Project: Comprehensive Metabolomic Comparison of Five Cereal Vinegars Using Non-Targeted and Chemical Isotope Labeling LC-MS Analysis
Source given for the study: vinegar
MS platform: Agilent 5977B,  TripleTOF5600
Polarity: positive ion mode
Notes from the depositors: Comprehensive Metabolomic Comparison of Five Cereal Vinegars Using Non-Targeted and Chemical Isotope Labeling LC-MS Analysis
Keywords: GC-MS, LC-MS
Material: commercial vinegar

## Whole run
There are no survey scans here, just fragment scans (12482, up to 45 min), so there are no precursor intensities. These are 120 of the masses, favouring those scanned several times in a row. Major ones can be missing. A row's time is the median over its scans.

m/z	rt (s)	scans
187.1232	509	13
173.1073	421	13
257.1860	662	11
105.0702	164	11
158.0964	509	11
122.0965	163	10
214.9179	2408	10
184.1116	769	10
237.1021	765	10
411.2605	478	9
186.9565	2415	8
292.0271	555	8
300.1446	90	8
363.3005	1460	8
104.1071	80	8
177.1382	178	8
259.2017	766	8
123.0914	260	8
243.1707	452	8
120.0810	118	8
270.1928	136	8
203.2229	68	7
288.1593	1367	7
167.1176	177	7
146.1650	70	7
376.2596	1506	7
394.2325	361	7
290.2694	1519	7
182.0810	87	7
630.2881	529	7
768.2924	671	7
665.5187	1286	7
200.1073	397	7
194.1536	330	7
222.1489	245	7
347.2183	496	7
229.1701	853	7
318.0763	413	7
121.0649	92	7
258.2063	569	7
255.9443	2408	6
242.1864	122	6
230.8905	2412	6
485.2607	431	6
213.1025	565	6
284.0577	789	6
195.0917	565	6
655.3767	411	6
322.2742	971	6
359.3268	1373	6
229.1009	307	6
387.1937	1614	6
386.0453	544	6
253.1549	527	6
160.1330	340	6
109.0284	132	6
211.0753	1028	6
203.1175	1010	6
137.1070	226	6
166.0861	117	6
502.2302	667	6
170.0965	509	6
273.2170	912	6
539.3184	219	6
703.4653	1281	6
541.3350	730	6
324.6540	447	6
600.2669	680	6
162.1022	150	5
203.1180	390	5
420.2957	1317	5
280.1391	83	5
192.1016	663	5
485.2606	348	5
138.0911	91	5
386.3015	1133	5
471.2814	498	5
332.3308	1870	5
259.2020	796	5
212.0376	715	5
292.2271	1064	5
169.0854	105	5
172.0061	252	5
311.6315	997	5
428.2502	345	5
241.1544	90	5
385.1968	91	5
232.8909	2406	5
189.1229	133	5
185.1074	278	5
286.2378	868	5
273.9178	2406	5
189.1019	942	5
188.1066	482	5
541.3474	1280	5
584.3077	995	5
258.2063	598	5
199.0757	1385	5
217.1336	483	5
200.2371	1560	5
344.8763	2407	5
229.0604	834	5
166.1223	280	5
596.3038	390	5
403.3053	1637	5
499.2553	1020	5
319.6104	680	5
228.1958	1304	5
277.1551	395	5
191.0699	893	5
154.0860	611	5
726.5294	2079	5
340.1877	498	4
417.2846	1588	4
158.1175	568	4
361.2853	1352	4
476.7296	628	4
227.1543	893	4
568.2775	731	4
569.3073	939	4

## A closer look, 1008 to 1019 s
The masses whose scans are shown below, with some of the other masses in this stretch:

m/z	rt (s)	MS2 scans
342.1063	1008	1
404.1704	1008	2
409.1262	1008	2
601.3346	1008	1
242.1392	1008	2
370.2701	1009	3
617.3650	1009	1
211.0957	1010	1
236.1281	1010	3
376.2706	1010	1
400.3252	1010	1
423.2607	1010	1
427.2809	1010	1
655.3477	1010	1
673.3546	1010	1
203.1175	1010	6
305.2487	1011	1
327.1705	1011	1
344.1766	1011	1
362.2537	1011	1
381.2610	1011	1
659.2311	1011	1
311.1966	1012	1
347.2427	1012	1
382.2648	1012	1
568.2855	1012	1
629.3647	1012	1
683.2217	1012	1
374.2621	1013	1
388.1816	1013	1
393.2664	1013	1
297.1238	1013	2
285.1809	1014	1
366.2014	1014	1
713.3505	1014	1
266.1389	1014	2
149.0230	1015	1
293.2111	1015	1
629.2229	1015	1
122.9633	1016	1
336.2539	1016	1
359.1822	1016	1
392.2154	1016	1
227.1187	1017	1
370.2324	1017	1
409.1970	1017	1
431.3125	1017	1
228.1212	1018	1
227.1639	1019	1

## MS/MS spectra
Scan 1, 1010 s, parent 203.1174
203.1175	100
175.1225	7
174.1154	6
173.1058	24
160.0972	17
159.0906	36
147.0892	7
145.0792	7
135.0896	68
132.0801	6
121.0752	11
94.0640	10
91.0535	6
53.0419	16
Best ion formula, uncertain: C12H15N2O+. The call may need more than this one scan.

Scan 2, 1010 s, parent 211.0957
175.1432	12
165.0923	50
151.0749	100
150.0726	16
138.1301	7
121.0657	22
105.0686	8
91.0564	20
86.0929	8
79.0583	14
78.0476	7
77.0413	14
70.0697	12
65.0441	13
Best ion formula, uncertain: C11H15O4+. The call may need more than this one scan. Estimated probability 0.62.
Possible structures for C11H14O4 [M+H]+ (probability): 3-(3,5-dimethoxyphenyl)propanoic acid, COc1cc(CCC(=O)O)cc(OC)c1 (0.14) | COc1ccc(CCC(=O)O)cc1OC (0.04) | something else (0.82)
Peak assignments: 121.0657 C8H9O+ loss of C3H6O3 | 151.0749 C9H11O2+ loss of C2H4O2 | 165.0923 C10H13O2+ loss of CH2O2

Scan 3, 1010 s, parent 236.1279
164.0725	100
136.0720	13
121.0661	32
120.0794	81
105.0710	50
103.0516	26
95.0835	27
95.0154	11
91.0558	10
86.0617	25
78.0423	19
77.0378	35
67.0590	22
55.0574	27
Best ion formula, uncertain: C13H18NO3+. A better scan would help confirm this. Much of the strong signal is not assigned to this ion.

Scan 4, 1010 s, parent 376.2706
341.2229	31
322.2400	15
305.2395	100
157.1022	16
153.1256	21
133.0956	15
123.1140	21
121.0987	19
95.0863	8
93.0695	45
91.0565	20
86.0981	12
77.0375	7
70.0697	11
Neutral losses: 3 H2O to 322.2400. Fragments with one fitting formula: 157.1022 C12H13+, 95.0863 C7H11+, 93.0695 C7H9+. Formula: undetermined. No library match.

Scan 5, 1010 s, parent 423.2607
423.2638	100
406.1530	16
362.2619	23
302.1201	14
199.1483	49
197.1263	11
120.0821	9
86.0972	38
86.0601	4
Fragments with one fitting formula: 120.0821 C8H10N+, 86.0972 C5H12N+, 86.0601 C4H8NO+. Often a marker: 120.0821 (phenylalanine immonium), 86.0972 (leucine or isoleucine immonium); isomers are possible. Formula: undetermined. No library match.

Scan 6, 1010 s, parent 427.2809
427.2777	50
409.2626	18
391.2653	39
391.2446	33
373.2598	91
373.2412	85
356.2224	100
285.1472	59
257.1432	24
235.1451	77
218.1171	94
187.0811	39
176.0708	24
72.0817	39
Fragments with one fitting formula: 72.0817 C4H10N+. Ranked ion formulas (unconfirmed): C22H39N2O6+, score 0.11. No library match.

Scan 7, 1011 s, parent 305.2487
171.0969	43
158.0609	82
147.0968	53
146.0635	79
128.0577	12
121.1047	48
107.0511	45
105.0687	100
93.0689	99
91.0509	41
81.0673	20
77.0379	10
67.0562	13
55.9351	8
Best ion formula, uncertain: C20H33O2+. A better scan would help confirm this.

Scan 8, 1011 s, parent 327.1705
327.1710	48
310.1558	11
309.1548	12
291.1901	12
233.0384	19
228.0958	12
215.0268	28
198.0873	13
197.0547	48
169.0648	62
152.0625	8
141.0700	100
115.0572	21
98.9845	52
Fragments with one fitting formula: 141.0700 C11H9+. Ranked ion formulas (unconfirmed): C17H28O4P+, score 0.12. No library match.

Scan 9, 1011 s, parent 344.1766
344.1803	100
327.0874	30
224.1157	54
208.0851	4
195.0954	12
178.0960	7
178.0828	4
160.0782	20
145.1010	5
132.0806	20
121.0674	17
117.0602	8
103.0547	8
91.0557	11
Fragments with one fitting formula: 145.1010 C11H13+, 132.0806 C9H10N+, 103.0547 C8H7+. Formula: undetermined. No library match.

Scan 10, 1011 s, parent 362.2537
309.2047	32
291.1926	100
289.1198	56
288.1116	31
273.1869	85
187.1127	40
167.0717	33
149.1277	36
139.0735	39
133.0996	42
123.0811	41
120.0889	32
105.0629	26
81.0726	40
Best ion formula, uncertain: C18H36NO6+. The call may need more than this one scan.

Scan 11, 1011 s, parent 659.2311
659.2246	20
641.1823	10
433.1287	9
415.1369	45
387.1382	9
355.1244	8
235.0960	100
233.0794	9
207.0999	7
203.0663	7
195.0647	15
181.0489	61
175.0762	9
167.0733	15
Ion C33H39O14+, likely [M+H]+ of C33H38O14; structure open. Estimated probability 0.91. Class: Furanoid lignans.
Peak assignments: 175.0762 C11H11O2+ | 181.0489 C9H9O4+ | 195.0647 C10H11O4+ | 235.0960 C13H15O4+ | 355.1244 C13H23O11+ | 415.1369 C22H23O8+ | 433.1287 C25H21O7+

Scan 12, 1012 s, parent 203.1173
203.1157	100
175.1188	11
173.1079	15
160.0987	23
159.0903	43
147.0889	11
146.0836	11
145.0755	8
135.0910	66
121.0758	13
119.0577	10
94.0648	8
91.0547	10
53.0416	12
Neutral losses: CH2O to 173.1079. Fragments with one fitting formula: 121.0758 C7H9N2+, 94.0648 C6H8N+, 91.0547 C7H7+. Formula: undetermined. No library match.

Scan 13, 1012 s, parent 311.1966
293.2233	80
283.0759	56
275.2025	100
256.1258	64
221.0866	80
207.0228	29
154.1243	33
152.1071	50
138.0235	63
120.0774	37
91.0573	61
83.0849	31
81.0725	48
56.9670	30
Fragments with one fitting formula: 83.0849 C6H11+. Formula: undetermined. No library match.

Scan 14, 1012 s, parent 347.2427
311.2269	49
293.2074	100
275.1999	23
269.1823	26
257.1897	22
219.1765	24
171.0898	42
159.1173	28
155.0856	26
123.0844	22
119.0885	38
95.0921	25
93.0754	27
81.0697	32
Best ion formula, uncertain: C18H35O6+. Much of the strong signal is not assigned to this ion.

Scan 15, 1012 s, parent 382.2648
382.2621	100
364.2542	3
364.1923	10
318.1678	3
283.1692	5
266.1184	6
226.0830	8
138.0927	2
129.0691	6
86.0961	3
Neutral losses: H2O to 364.2542. Fragments with one fitting formula: 138.0927 C8H12NO+, 86.0961 C5H12N+. Often a marker: 86.0961 (leucine or isoleucine immonium); isomers are possible. Formula: undetermined. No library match.

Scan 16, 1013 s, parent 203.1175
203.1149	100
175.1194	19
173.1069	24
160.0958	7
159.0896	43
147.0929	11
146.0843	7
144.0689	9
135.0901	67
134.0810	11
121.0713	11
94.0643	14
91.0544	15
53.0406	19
Neutral losses: CH2O to 173.1069. Fragments with one fitting formula: 91.0544 C7H7+. Often a marker: 91.0544 (benzyl or tropylium); isomers are possible. Formula: undetermined. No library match.

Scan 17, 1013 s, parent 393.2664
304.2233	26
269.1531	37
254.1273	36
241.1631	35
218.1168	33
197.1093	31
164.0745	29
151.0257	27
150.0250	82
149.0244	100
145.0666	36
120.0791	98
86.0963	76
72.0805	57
Fragments with one fitting formula: 86.0963 C5H12N+, 72.0805 C4H10N+. Often a marker: 86.0963 (leucine or isoleucine immonium); isomers are possible. Formula: undetermined. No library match.

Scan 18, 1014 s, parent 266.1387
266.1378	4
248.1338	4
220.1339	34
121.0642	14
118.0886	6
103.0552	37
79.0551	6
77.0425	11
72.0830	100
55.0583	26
Best ion formula, uncertain: C14H20NO4+. The call may need more than this one scan. Much of the strong signal is not assigned to this ion.

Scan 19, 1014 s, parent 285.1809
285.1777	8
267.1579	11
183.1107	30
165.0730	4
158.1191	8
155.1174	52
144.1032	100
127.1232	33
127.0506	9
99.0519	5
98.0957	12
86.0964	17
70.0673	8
Ion C14H25N2O4+, likely [M+H]+ of C14H24N2O4; structure open. Estimated probability 0.87. Class: Carboxylic acids and derivatives.
Peak assignments: 86.0964 C5H12N+ | 98.0957 C6H12N+ | 127.0506 C5H7N2O2+ | 127.1232 C7H15N2+ | 144.1032 C7H14NO2+ | 155.1174 C8H15N2O+ | 158.1191 C8H16NO2+

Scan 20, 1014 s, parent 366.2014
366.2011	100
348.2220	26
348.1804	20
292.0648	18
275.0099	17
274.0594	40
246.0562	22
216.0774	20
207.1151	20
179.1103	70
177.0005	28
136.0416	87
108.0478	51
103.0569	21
Best ion formula, uncertain: C18H28N3O5+. A better scan would help confirm this. Much of the strong signal is not assigned to this ion.

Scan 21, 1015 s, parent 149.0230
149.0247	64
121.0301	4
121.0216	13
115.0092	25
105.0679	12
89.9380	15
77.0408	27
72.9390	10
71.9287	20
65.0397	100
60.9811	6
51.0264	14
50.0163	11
Best ion formula, uncertain: C8H5O3+.

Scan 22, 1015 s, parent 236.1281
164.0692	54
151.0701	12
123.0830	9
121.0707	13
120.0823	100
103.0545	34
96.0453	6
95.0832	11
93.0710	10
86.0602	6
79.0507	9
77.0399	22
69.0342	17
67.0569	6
Composition C13H18NO3+; not identified further. Much of the strong signal is not assigned to this ion.

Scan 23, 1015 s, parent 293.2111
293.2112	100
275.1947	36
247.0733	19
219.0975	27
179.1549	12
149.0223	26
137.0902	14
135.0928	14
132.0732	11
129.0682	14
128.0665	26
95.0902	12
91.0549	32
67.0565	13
Fragments with one fitting formula: 91.0549 C7H7+. Often a marker: 91.0549 (benzyl or tropylium); isomers are possible. Formula: undetermined. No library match.

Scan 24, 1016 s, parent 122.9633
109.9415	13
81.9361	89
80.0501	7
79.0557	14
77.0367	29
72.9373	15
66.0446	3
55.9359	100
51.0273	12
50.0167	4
Reads as inorganic or metal-containing ion. Estimated probability 0.80.

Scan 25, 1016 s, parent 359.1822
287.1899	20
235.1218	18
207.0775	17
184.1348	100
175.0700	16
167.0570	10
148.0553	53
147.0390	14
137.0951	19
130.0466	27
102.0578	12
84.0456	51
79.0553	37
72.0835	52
Composition C16H27N2O7+; not identified further. A better scan would help confirm this.

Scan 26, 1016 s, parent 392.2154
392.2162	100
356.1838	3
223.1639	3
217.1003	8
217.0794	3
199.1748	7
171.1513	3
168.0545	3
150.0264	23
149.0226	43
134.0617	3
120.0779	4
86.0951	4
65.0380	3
Best ion formula, uncertain: C18H31N3NaO5+. Another ion of the same compound would help confirm this. Estimated probability 0.77.
Peak assignments: 65.0380 C5H5+ | 217.0794 C6H14N2NaO5+ | 392.2162 precursor

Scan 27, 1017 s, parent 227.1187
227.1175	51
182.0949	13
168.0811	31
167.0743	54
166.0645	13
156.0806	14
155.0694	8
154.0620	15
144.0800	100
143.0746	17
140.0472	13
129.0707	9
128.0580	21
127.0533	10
Fragments with one fitting formula: 156.0806 C11H10N+, 129.0707 C10H9+. Formula: undetermined. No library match.

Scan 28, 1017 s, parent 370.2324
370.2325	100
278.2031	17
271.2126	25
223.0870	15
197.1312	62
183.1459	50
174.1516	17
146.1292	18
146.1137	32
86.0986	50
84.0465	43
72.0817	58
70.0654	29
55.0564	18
Fragments with one fitting formula: 146.1292 C6H16N3O+, 72.0817 C4H10N+, 70.0654 C4H8N+. Often a marker: 70.0654 (proline immonium); isomers are possible. Formula: undetermined. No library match.

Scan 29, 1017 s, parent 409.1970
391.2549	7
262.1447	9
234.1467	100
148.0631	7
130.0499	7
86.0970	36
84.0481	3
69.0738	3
Fragments with one fitting formula: 130.0499 C5H8NO3+, 86.0970 C5H12N+. Often a marker: 86.0970 (leucine or isoleucine immonium); isomers are possible. Formula: undetermined. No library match.

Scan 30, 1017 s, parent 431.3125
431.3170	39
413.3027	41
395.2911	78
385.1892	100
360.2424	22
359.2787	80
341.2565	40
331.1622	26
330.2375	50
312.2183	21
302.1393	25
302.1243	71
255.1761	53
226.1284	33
Best ion formula, uncertain: C27H43O4+. The call may need more than this one scan.

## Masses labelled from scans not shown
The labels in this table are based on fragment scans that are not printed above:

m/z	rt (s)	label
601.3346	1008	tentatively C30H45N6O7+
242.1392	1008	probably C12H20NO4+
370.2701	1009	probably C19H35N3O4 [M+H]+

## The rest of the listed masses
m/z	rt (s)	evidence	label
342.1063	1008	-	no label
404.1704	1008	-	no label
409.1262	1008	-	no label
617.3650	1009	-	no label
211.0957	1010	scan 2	tentatively C11H15O4+
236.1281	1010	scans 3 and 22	tentatively C13H18NO3+ (the spectrum may be mixed)
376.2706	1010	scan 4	no label
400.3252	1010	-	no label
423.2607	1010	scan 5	no label
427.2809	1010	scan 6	no label
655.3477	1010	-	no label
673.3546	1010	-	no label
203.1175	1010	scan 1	tentatively C12H15N2O+
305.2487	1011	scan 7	tentatively C20H33O2+
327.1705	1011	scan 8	no label
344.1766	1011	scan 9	no label
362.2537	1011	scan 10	tentatively C18H36NO6+
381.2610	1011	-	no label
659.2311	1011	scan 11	probably C33H38O14 [M+H]+
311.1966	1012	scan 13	no label
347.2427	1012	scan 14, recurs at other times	tentatively C18H35O6+ (the spectrum may be mixed) (perhaps background, or a peak's tail)
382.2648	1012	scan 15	no label
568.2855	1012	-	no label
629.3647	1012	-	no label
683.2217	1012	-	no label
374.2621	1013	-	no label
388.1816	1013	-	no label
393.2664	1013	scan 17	no label
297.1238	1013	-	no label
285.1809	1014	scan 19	probably C14H24N2O4 [M+H]+
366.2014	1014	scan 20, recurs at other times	tentatively C18H28N3O5+ (the spectrum may be mixed) (perhaps background, or a peak's tail)
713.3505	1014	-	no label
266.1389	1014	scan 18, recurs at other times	tentatively C14H20NO4+ (the spectrum may be mixed) (perhaps background, or a peak's tail)
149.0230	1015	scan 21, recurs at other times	tentatively C8H5O3+ (perhaps background, or a peak's tail)
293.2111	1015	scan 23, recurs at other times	no label (perhaps background, or a peak's tail)
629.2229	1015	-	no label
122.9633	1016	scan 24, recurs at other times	probably an inorganic or metal-containing ion (perhaps background, or a peak's tail)
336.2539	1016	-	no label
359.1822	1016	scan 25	probably C16H27N2O7+
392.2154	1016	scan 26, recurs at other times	tentatively C18H31N3NaO5+ (perhaps background, or a peak's tail)
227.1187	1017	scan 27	no label
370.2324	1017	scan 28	no label
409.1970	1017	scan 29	no label
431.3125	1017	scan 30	tentatively C27H43O4+
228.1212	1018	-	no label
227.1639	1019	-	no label